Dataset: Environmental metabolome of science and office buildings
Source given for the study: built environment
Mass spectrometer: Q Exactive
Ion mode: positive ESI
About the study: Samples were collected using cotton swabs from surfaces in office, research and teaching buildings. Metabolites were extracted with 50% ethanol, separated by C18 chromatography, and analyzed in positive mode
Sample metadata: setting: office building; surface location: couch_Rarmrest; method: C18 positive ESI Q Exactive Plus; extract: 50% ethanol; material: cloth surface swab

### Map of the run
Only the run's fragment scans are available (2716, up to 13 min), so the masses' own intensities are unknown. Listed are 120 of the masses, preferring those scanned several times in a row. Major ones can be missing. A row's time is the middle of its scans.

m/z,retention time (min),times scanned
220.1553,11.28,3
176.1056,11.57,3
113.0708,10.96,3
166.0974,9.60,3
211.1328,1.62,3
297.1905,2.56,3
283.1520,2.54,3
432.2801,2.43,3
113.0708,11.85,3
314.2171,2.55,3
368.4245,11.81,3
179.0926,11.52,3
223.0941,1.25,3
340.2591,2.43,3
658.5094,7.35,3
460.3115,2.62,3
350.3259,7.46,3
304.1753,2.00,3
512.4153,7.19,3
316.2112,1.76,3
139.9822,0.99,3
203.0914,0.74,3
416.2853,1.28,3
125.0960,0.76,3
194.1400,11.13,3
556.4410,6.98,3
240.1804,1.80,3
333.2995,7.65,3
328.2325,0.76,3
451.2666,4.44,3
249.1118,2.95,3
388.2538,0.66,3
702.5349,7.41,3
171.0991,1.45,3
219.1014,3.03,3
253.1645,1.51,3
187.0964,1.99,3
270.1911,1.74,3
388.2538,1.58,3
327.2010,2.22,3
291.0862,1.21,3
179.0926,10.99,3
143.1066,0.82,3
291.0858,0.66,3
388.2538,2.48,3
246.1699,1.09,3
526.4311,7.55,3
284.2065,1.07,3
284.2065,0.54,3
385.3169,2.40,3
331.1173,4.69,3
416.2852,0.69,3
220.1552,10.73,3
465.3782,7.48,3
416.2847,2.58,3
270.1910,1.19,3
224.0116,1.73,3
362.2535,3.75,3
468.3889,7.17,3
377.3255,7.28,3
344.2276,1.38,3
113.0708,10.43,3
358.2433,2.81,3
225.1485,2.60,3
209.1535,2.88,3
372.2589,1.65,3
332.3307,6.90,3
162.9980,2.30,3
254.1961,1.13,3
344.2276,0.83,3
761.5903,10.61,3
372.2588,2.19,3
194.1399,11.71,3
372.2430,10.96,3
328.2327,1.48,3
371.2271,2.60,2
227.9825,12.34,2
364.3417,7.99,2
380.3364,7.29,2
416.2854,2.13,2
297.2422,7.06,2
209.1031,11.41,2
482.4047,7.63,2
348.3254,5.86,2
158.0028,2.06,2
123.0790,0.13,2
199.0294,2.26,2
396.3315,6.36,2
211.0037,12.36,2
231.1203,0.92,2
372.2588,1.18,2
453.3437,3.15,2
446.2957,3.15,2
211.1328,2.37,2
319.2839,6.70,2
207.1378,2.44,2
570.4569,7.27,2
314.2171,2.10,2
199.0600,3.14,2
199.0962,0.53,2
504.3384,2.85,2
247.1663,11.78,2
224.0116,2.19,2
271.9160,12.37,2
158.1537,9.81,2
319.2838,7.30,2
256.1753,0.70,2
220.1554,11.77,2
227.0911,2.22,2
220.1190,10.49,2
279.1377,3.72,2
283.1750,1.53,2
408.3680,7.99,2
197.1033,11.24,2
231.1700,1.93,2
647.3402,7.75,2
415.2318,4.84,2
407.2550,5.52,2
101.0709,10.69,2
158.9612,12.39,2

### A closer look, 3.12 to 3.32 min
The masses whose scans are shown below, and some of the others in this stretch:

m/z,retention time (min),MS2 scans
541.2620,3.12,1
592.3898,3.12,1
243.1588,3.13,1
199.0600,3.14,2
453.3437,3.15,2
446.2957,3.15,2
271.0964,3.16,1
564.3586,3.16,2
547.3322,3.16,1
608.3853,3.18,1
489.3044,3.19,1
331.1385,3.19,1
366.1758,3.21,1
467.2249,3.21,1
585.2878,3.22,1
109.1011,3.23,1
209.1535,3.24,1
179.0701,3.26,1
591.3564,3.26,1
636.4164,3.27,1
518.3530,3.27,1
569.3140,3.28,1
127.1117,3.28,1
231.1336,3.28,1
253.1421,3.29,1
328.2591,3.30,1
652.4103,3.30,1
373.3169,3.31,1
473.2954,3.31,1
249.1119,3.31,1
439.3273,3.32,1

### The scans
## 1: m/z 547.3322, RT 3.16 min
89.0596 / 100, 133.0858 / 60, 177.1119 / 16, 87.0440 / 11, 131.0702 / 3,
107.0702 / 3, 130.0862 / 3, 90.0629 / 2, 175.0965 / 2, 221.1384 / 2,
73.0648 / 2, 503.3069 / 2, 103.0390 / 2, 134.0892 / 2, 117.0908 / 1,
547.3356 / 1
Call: [M+H]+ of C24H50O13, probably dodecaethylene glycol, OCCOCCOCCOCCOCCOCCOCCOCCOCCOCCOCCOCCO. Class: Organooxygen compounds.
Annotated peaks:
547.3356: C24H51O13+ precursor
177.1119: C8H17O4+
133.0858: C6H13O3+
89.0596: C4H9O2+
87.0440: C4H7O2+
Possible structures for C24H50O13 [M+H]+ (probability):
dodecaethylene glycol, OCCOCCOCCOCCOCCOCCOCCOCCOCCOCCOCCOCCO: 84%
not listed: 16%

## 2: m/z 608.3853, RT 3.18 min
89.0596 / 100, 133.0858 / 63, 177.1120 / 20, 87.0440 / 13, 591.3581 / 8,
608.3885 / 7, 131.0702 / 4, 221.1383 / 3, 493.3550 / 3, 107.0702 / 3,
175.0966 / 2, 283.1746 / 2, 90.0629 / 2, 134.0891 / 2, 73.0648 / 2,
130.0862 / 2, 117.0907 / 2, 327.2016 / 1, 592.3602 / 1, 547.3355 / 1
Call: Tentative: HO-PEG13-OH (C26H54O14, [M+NH4]+), OCCOCCOCCOCCOCCOCCOCCOCCOCCOCCOCCOCCOCCO, or a close isomer.
Annotated peaks:
608.3885: C26H58NO14+ precursor
221.1383: C10H21O5+
177.1120: C8H17O4+
133.0858: C6H13O3+
117.0907: C6H13O2+
89.0596: C4H9O2+
87.0440: C4H7O2+
73.0648: C4H9O+

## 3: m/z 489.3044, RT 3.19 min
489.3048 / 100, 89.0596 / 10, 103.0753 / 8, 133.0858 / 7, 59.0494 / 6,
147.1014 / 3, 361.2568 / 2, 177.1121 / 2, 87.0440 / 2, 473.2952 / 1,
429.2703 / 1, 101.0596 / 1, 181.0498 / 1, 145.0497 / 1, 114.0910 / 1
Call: Ion formula probably C24H42N4NaO5+. Another ion of the same compound would help confirm this.
Annotated peaks:
489.3048: C24H42N4NaO5+ precursor
361.2568: C18H34N4NaO2+ loss of C6H8O3
147.1014: C7H15O3+
145.0497: C6H9O4+
114.0910: C6H12NO+
103.0753: C5H11O2+
101.0596: C5H9O2+
87.0440: C4H7O2+
59.0494: C3H7O+

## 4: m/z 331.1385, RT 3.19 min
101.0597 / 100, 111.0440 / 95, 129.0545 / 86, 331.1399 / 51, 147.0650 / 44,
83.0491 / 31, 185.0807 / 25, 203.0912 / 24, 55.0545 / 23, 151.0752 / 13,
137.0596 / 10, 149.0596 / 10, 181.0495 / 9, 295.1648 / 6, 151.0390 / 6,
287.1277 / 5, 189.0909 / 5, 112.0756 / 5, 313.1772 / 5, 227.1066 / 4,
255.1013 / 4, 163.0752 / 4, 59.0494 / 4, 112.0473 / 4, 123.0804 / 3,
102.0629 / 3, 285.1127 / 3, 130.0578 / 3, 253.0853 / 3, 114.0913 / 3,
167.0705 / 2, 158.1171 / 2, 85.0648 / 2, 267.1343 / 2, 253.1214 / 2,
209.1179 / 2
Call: Ion formula probably C15H23O8+.
Annotated peaks:
331.1399: C15H23O8+ precursor
203.0912: C9H15O5+ loss of C6H8O3
189.0909: C12H13O2+
185.0807: C9H13O4+ loss of C6H10O4
181.0495: C9H9O4+ loss of C6H14O4
151.0752: C9H11O2+ loss of C6H12O6
151.0390: C8H7O3+ loss of C7H16O5
149.0596: C9H9O2+ loss of C6H14O6
147.0650: C6H11O4+ loss of C9H12O4
137.0596: C8H9O2+ loss of C7H14O6
129.0545: C6H9O3+
111.0440: C6H7O2+
101.0597: C5H9O2+
83.0491: C5H7O+
55.0545: C4H7+

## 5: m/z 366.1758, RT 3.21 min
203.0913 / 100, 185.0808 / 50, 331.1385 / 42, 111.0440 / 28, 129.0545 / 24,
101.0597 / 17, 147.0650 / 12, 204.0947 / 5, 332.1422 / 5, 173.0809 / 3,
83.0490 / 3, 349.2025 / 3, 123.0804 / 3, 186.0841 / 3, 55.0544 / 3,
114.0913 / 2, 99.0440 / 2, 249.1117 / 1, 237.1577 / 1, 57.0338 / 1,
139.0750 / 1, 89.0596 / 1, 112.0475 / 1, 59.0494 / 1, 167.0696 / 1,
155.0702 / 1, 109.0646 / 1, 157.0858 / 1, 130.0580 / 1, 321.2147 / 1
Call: C15H28NO9+; most likely C15H24O9 as [M+NH4]+. No structure assigned.
Annotated peaks:
331.1385: C15H23O8+ loss of H2O + NH3
203.0913: C9H15O5+ loss of C6H13NO4
185.0808: C9H13O4+ loss of C6H15NO5
147.0650: C6H11O4+
129.0545: C6H9O3+
111.0440: C6H7O2+
101.0597: C5H9O2+
Possible structures for C15H24O9 [M+NH4]+ (probability):
O=C(O)CCCCC(=O)OCC(CO)OC(=O)CCCCC(=O)O: 30%
O=C(O)CCCCC(=O)OCC(O)COC(=O)CCCCC(=O)O (in silico): 10%
not listed: 60%

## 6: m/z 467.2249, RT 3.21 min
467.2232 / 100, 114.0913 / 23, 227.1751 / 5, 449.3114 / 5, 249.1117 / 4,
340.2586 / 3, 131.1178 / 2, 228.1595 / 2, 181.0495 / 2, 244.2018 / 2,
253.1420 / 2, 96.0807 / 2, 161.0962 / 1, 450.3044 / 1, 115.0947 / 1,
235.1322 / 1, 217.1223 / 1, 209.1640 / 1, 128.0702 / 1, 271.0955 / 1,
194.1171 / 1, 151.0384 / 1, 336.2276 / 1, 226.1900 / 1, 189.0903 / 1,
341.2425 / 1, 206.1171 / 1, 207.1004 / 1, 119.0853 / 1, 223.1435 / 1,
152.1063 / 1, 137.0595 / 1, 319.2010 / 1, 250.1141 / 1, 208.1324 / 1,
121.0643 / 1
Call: Composition C19H40KO10+; not identified further. Another ion of the same compound would help confirm this.

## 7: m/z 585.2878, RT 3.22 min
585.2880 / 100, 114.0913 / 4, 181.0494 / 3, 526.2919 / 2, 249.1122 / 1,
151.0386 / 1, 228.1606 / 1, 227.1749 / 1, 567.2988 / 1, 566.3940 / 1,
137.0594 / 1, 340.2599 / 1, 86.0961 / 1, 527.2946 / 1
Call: Elutes with scan 1, and the two masses fit one molecule, C24H50O13, as [M+H]+ there and [M+K]+ here. From this scan alone: Low-mass fragments fit 114.0913 C6H12NO+, 86.0961 C5H12N+.

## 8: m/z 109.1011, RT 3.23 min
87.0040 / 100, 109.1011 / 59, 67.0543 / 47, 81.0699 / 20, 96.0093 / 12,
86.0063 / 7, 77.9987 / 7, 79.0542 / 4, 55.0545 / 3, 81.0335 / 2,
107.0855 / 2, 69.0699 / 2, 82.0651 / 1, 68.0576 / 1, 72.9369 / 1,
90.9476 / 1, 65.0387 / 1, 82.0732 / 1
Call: Composition C8H13+; not identified further.

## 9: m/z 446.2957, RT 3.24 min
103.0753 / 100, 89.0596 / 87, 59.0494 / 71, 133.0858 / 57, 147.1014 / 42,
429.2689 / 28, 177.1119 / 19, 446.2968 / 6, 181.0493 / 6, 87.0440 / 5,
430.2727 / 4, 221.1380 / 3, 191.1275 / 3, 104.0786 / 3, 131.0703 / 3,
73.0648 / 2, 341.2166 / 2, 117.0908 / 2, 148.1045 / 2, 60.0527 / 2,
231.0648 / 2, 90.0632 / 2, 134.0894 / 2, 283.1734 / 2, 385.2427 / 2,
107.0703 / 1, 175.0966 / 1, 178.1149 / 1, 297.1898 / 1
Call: [M+NH4]+ of C19H40O10, probably nonaethylene glycol monomethyl ether, COCCOCCOCCOCCOCCOCCOCCOCCOCCO. Class: Organooxygen compounds.
Annotated peaks:
446.2968: C19H44NO10+ precursor
429.2689: C19H41O10+ loss of NH3
181.0493: C9H9O4+
177.1119: C8H17O4+
147.1014: C7H15O3+
133.0858: C6H13O3+
103.0753: C5H11O2+
89.0596: C4H9O2+
87.0440: C4H7O2+
59.0494: C3H7O+
Possible structures for C19H40O10 [M+NH4]+ (probability):
nonaethylene glycol monomethyl ether, COCCOCCOCCOCCOCCOCCOCCOCCOCCO: 74%
not listed: 26%

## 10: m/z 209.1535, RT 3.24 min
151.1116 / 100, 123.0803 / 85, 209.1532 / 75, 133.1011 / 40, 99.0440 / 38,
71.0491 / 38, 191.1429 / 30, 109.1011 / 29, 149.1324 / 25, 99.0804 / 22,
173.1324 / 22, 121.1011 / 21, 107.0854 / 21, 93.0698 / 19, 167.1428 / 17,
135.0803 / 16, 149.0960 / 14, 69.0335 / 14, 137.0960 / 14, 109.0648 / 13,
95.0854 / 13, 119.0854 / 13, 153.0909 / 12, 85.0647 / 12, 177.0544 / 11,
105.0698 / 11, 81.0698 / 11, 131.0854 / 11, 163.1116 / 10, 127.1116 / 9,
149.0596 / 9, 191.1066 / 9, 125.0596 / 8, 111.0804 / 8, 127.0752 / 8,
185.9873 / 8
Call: Composition C13H21O2+; not identified further.
Annotated peaks:
209.1532: C13H21O2+ precursor
191.1429: C13H19O+ loss of H2O
173.1324: C13H17+ loss of 2 H2O
167.1428: C11H19O+ loss of C2H2O
163.1116: C11H15O+ loss of C2H6O
153.0909: C9H13O2+ loss of C4H8
151.1116: C10H15O+ loss of C3H6O
149.1324: C11H17+ loss of C2H4O2
149.0960: C10H13O+ loss of C3H8O
137.0960: C9H13O+ loss of C4H8O
135.0803: C9H11O+ loss of C4H10O
133.1011: C10H13+ loss of C3H8O2
131.0854: C10H11+
127.1116: C8H15O+ loss of C5H6O
127.0752: C7H11O2+ loss of C6H10
125.0596: C7H9O2+ loss of C6H12
123.0803: C8H11O+ loss of C5H10O
121.1011: C9H13+ loss of C4H8O2
119.0854: C9H11+ loss of C4H10O2
111.0804: C7H11O+ loss of C6H10O
109.1011: C8H13+ loss of C5H8O2
109.0648: C7H9O+ loss of C6H12O
107.0854: C8H11+ loss of C5H10O2
105.0698: C8H9+ loss of C5H12O2
99.0804: C6H11O+ loss of C7H10O
99.0440: C5H7O2+ loss of C8H14
95.0854: C7H11+ loss of C6H10O2
93.0698: C7H9+ loss of C6H12O2
85.0647: C5H9O+ loss of C8H12O
81.0698: C6H9+ loss of C7H12O2
71.0491: C4H7O+ loss of C9H14O
69.0335: C4H5O+ loss of C9H16O

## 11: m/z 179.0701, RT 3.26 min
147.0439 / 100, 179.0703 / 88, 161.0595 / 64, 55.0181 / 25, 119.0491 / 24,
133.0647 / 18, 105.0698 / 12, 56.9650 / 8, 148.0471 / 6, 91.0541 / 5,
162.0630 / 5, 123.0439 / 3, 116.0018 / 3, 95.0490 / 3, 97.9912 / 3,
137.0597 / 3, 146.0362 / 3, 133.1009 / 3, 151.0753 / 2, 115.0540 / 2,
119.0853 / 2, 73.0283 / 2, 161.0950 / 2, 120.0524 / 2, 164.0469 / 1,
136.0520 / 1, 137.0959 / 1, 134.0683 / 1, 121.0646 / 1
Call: Level 2: Coniferyl aldehyde | C10H10O3 | [M+H]+ | COc1cc(C=CC=O)ccc1O. Belongs to Benzenoids > Phenols.
Annotated peaks:
179.0703: C10H11O3+ precursor
161.0595: C10H9O2+ loss of H2O
151.0753: C9H11O2+ loss of CO
147.0439: C9H7O2+ coumaroyl acylium
137.0597: C8H9O2+ loss of C2H2O
133.0647: C9H9O+ loss of CH2O2
123.0439: C7H7O2+ loss of C3H4O
119.0491: C8H7O+ loss of C2H4O2
115.0540: C9H7+ loss of CH2O2 + H2O
105.0698: C8H9+ loss of C2H2O3
95.0490: C6H7O+ loss of C4H4O2
91.0541: C7H7+ benzyl/tropylium
55.0181: C3H3O+ loss of C7H8O2

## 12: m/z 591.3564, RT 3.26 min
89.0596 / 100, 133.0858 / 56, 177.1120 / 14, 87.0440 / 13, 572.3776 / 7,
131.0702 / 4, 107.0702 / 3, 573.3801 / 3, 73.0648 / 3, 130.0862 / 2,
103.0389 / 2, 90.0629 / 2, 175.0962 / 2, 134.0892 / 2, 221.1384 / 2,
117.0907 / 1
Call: Level 2: HO-PEG13-OH | C26H54O14 | [M+H]+ | OCCOCCOCCOCCOCCOCCOCCOCCOCCOCCOCCOCCOCCO.
Annotated peaks:
221.1384: C10H21O5+
177.1120: C8H17O4+
175.0962: C8H15O4+
133.0858: C6H13O3+
131.0702: C6H11O3+
117.0907: C6H13O2+
89.0596: C4H9O2+
87.0440: C4H7O2+

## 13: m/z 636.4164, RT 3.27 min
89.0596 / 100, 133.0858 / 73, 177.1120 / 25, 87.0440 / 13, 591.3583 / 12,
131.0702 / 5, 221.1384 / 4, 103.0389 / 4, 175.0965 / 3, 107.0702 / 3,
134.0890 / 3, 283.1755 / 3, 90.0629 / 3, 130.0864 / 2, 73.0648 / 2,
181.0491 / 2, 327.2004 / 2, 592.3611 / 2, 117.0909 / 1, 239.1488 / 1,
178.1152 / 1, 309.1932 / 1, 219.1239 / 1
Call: C28H62NO14+; most likely C28H58O14 as [M+NH4]+. No structure assigned. Class: Organooxygen compounds.
Annotated peaks:
591.3583: C26H55O14+ loss of C2H7N
221.1384: C10H21O5+
177.1120: C8H17O4+
133.0858: C6H13O3+
131.0702: C6H11O3+
89.0596: C4H9O2+
87.0440: C4H7O2+
Possible structures for C28H58O14 [M+NH4]+ (probability):
CCOCCOCCOCCOCCOCCOCCOCCOCCOCCOCCOCCOCCOCCO: 19%
OCCOCCOCCOCCOCCOCCOCCCCOCCOCCOCCOCCOCCOCCO (in silico): 13%
not listed: 68%

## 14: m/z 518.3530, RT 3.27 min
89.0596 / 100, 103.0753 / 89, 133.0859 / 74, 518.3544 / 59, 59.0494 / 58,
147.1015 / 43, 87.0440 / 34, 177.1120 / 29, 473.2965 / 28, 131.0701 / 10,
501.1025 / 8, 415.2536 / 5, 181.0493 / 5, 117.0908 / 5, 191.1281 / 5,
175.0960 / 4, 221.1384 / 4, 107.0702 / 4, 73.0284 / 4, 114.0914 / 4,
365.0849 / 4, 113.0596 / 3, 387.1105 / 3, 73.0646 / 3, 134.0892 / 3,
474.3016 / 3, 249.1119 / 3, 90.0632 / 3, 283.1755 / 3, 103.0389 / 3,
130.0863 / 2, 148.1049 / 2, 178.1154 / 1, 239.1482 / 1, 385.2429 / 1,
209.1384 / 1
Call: Ion formula probably C23H52NO11+. The call may need more than this one scan.
Annotated peaks:
518.3544: C23H52NO11+ precursor
473.2965: C21H45O11+ loss of C2H7N
415.2536: C18H39O10+ loss of C5H13NO
221.1384: C10H21O5+
191.1281: C9H19O4+
181.0493: C9H9O4+
177.1120: C8H17O4+
175.0960: C8H15O4+
147.1015: C7H15O3+
133.0859: C6H13O3+
131.0701: C6H11O3+
117.0908: C6H13O2+
103.0753: C5H11O2+
89.0596: C4H9O2+
87.0440: C4H7O2+
59.0494: C3H7O+
Possible structures for C23H48O11 [M+NH4]+ (probability):
CCOCCOCCOCCOCCOCCOCCOCCOCCOCCOCCOC: 5%
COCCOCCOCCOCCCOCCOCCOCCOCCOCCOCCOC (in silico): 5%
not listed: 90%

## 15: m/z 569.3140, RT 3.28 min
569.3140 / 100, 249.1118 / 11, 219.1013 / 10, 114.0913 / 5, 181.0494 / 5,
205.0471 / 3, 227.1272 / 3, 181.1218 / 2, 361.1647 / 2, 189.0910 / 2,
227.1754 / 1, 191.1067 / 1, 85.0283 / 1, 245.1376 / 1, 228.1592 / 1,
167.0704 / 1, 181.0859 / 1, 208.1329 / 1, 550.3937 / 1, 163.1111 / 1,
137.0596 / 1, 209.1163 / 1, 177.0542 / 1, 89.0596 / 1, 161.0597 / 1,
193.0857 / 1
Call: [M+Na]+ of C24H50O13, probably dodecaethylene glycol, OCCOCCOCCOCCOCCOCCOCCOCCOCCOCCOCCOCCO. Class: Organooxygen compounds. Another ion of the same compound would help confirm this.
Annotated peaks:
569.3140: C24H50NaO13+ precursor
249.1118: C14H17O4+
245.1376: C12H21O5+
227.1272: C12H19O4+
219.1013: C13H15O3+
209.1163: C12H17O3+
193.0857: C11H13O3+
191.1067: C12H15O2+
189.0910: C12H13O2+
181.1218: C11H17O2+
181.0859: C10H13O3+
181.0494: C9H9O4+
177.0542: C10H9O3+
167.0704: C9H11O3+
163.1111: C11H15O+
161.0597: C10H9O2+
137.0596: C8H9O2+
89.0596: C4H9O2+
85.0283: C4H5O2+

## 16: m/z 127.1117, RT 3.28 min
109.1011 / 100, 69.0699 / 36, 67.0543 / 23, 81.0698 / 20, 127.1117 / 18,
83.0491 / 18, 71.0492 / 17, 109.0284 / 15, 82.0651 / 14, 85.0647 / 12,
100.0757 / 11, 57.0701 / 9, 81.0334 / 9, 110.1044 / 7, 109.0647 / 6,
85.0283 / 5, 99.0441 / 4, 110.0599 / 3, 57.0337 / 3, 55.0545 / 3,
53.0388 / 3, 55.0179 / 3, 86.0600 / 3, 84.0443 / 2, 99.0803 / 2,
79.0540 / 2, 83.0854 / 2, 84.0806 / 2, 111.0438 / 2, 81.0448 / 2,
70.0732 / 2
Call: Composition C8H15O+; not identified further.
Annotated peaks:
127.1117: C8H15O+ precursor
109.1011: C8H13+ loss of H2O
85.0647: C5H9O+ loss of C3H6
83.0491: C5H7O+ loss of C3H8
81.0698: C6H9+ loss of C2H6O
71.0492: C4H7O+ loss of C4H8
69.0699: C5H9+ loss of C3H6O
67.0543: C5H7+ loss of C3H8O
57.0701: C4H9+ loss of C4H6O
Possible structures for C8H14O [M+H]+ (probability):
sulcatone, CC(=O)CCC=C(C)C: 32%
5-Octen-2-one, CCC=CCCC(C)=O: 5%
5-Methyl-5-hepten-2-one, CC=C(C)CCC(C)=O: 5%
not listed: 58%

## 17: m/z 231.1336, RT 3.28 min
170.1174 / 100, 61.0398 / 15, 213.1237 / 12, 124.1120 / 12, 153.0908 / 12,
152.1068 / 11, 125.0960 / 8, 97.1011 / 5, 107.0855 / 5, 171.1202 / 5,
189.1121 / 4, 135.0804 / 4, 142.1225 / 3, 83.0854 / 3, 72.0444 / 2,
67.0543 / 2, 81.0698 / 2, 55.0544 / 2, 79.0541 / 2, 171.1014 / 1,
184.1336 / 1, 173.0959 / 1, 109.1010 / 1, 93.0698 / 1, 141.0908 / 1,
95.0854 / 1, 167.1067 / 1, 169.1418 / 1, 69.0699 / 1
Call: Composition C10H19N2O4+; not identified further. Class: Fatty Acyls.
Annotated peaks:
213.1237: C10H17N2O3+ loss of H2O
189.1121: C9H17O4+ loss of CH2N2
170.1174: C9H16NO2+ loss of CH3NO2
153.0908: C9H13O2+ loss of CH6N2O2
152.1068: C9H14NO+ loss of CH5NO3
125.0960: C8H13O+ loss of C2H6N2O3
124.1120: C8H14N+ loss of C2H5NO4
107.0855: C8H11+ loss of C2H8N2O4
97.1011: C7H13+ loss of C3H6N2O4

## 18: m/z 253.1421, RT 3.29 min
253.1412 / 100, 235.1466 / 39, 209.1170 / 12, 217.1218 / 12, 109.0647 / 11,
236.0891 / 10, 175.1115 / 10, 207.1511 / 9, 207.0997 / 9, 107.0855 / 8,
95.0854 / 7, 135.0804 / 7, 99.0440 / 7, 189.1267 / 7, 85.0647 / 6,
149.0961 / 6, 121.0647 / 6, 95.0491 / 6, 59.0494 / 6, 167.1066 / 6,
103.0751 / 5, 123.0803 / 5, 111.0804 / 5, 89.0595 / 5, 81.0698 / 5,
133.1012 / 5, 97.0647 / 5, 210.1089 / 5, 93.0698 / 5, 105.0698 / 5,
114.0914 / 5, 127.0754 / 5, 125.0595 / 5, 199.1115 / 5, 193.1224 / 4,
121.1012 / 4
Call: Losses from the precursor: 2 H2O to 217.1218, C2H6O to 207.0997, CH2O2 + H2O to 189.1267, C6H10O4 to 107.0855. Low-mass fragments fit 149.0961 C10H13O+, 135.0804 C9H11O+, 133.1012 C10H13+, 127.0754 C7H11O2+, 125.0595 C7H9O2+, 123.0803 C8H11O+, 121.1012 C9H13+, 121.0647 C8H9O+, 114.0914 C6H12NO+, 111.0804 C7H11O+, 109.0647 C7H9O+, 107.0855 C8H11+, 105.0698 C8H9+, 103.0751 C5H11O2+, 99.0440 C5H7O2+, 97.0647 C6H9O+, 95.0854 C7H11+, 95.0491 C6H7O+, 93.0698 C7H9+, 89.0595 C4H9O2+, 85.0647 C5H9O+, 81.0698 C6H9+, 59.0494 C3H7O+.

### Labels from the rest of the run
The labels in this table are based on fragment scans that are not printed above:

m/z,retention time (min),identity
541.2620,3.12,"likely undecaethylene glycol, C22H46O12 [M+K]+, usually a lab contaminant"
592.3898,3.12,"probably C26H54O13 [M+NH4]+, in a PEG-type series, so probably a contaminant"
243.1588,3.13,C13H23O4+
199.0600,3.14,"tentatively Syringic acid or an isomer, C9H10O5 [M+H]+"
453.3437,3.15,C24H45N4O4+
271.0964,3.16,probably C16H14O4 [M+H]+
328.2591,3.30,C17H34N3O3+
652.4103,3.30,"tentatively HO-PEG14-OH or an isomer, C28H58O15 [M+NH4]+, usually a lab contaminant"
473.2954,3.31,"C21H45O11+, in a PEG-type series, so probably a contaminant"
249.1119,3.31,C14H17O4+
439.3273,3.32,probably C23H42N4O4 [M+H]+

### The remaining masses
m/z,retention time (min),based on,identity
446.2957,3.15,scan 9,"likely nonaethylene glycol monomethyl ether, C19H40O10 [M+NH4]+, usually a lab contaminant"
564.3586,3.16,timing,"probably [M+NH4]+ of the molecule that gives 547.3322 (likely dodecaethylene glycol), usually a lab contaminant"
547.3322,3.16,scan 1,"likely dodecaethylene glycol, C24H50O13 [M+H]+, usually a lab contaminant"
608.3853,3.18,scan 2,"tentatively HO-PEG13-OH or an isomer, C26H54O14 [M+NH4]+, usually a lab contaminant"
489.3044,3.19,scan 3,tentatively C24H42N4NaO5+
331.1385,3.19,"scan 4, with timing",probably [M+H-H2O]+ of the molecule that gives 366.1758 (C15H24O9)
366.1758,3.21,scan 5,probably C15H24O9 [M+NH4]+
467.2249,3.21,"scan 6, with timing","probably [M+K]+ of the molecule that gives 446.2957 (likely nonaethylene glycol monomethyl ether), usually a lab contaminant"
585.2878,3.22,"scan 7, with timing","probably [M+K]+ of the molecule that gives 547.3322 (likely dodecaethylene glycol), usually a lab contaminant"
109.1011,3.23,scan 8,probably C8H13+
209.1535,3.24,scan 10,C13H21O2+
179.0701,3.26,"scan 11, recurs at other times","putatively Coniferyl aldehyde, C10H10O3 [M+H]+ (perhaps background, or a peak's tail)"
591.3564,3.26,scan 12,"putatively HO-PEG13-OH, C26H54O14 [M+H]+, usually a lab contaminant"
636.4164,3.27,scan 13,"probably C28H58O14 [M+NH4]+, in a PEG-type series, so probably a contaminant"
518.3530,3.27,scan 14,tentatively C23H52NO11+
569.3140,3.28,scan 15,"likely dodecaethylene glycol, C24H50O13 [M+Na]+, usually a lab contaminant"
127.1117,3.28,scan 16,C8H15O+
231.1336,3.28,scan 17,C10H19N2O4+
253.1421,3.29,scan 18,unlabelled
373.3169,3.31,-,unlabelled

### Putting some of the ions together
- At 3.15 min, 2 masses probably come from one molecule, likely nonaethylene glycol monomethyl ether (C19H40O10), usually a lab contaminant: 446.2957 [M+NH4]+ and 467.2249 [M+K]+.
- At 3.16 min, 3 masses probably come from one molecule, likely dodecaethylene glycol (C24H50O13), usually a lab contaminant: 547.3322 [M+H]+, 564.3586 [M+NH4]+ and 585.2878 [M+K]+.
- At 3.21 min, 2 masses probably come from one molecule, C15H24O9: 366.1758 [M+NH4]+ and 331.1385 [M+H-H2O]+.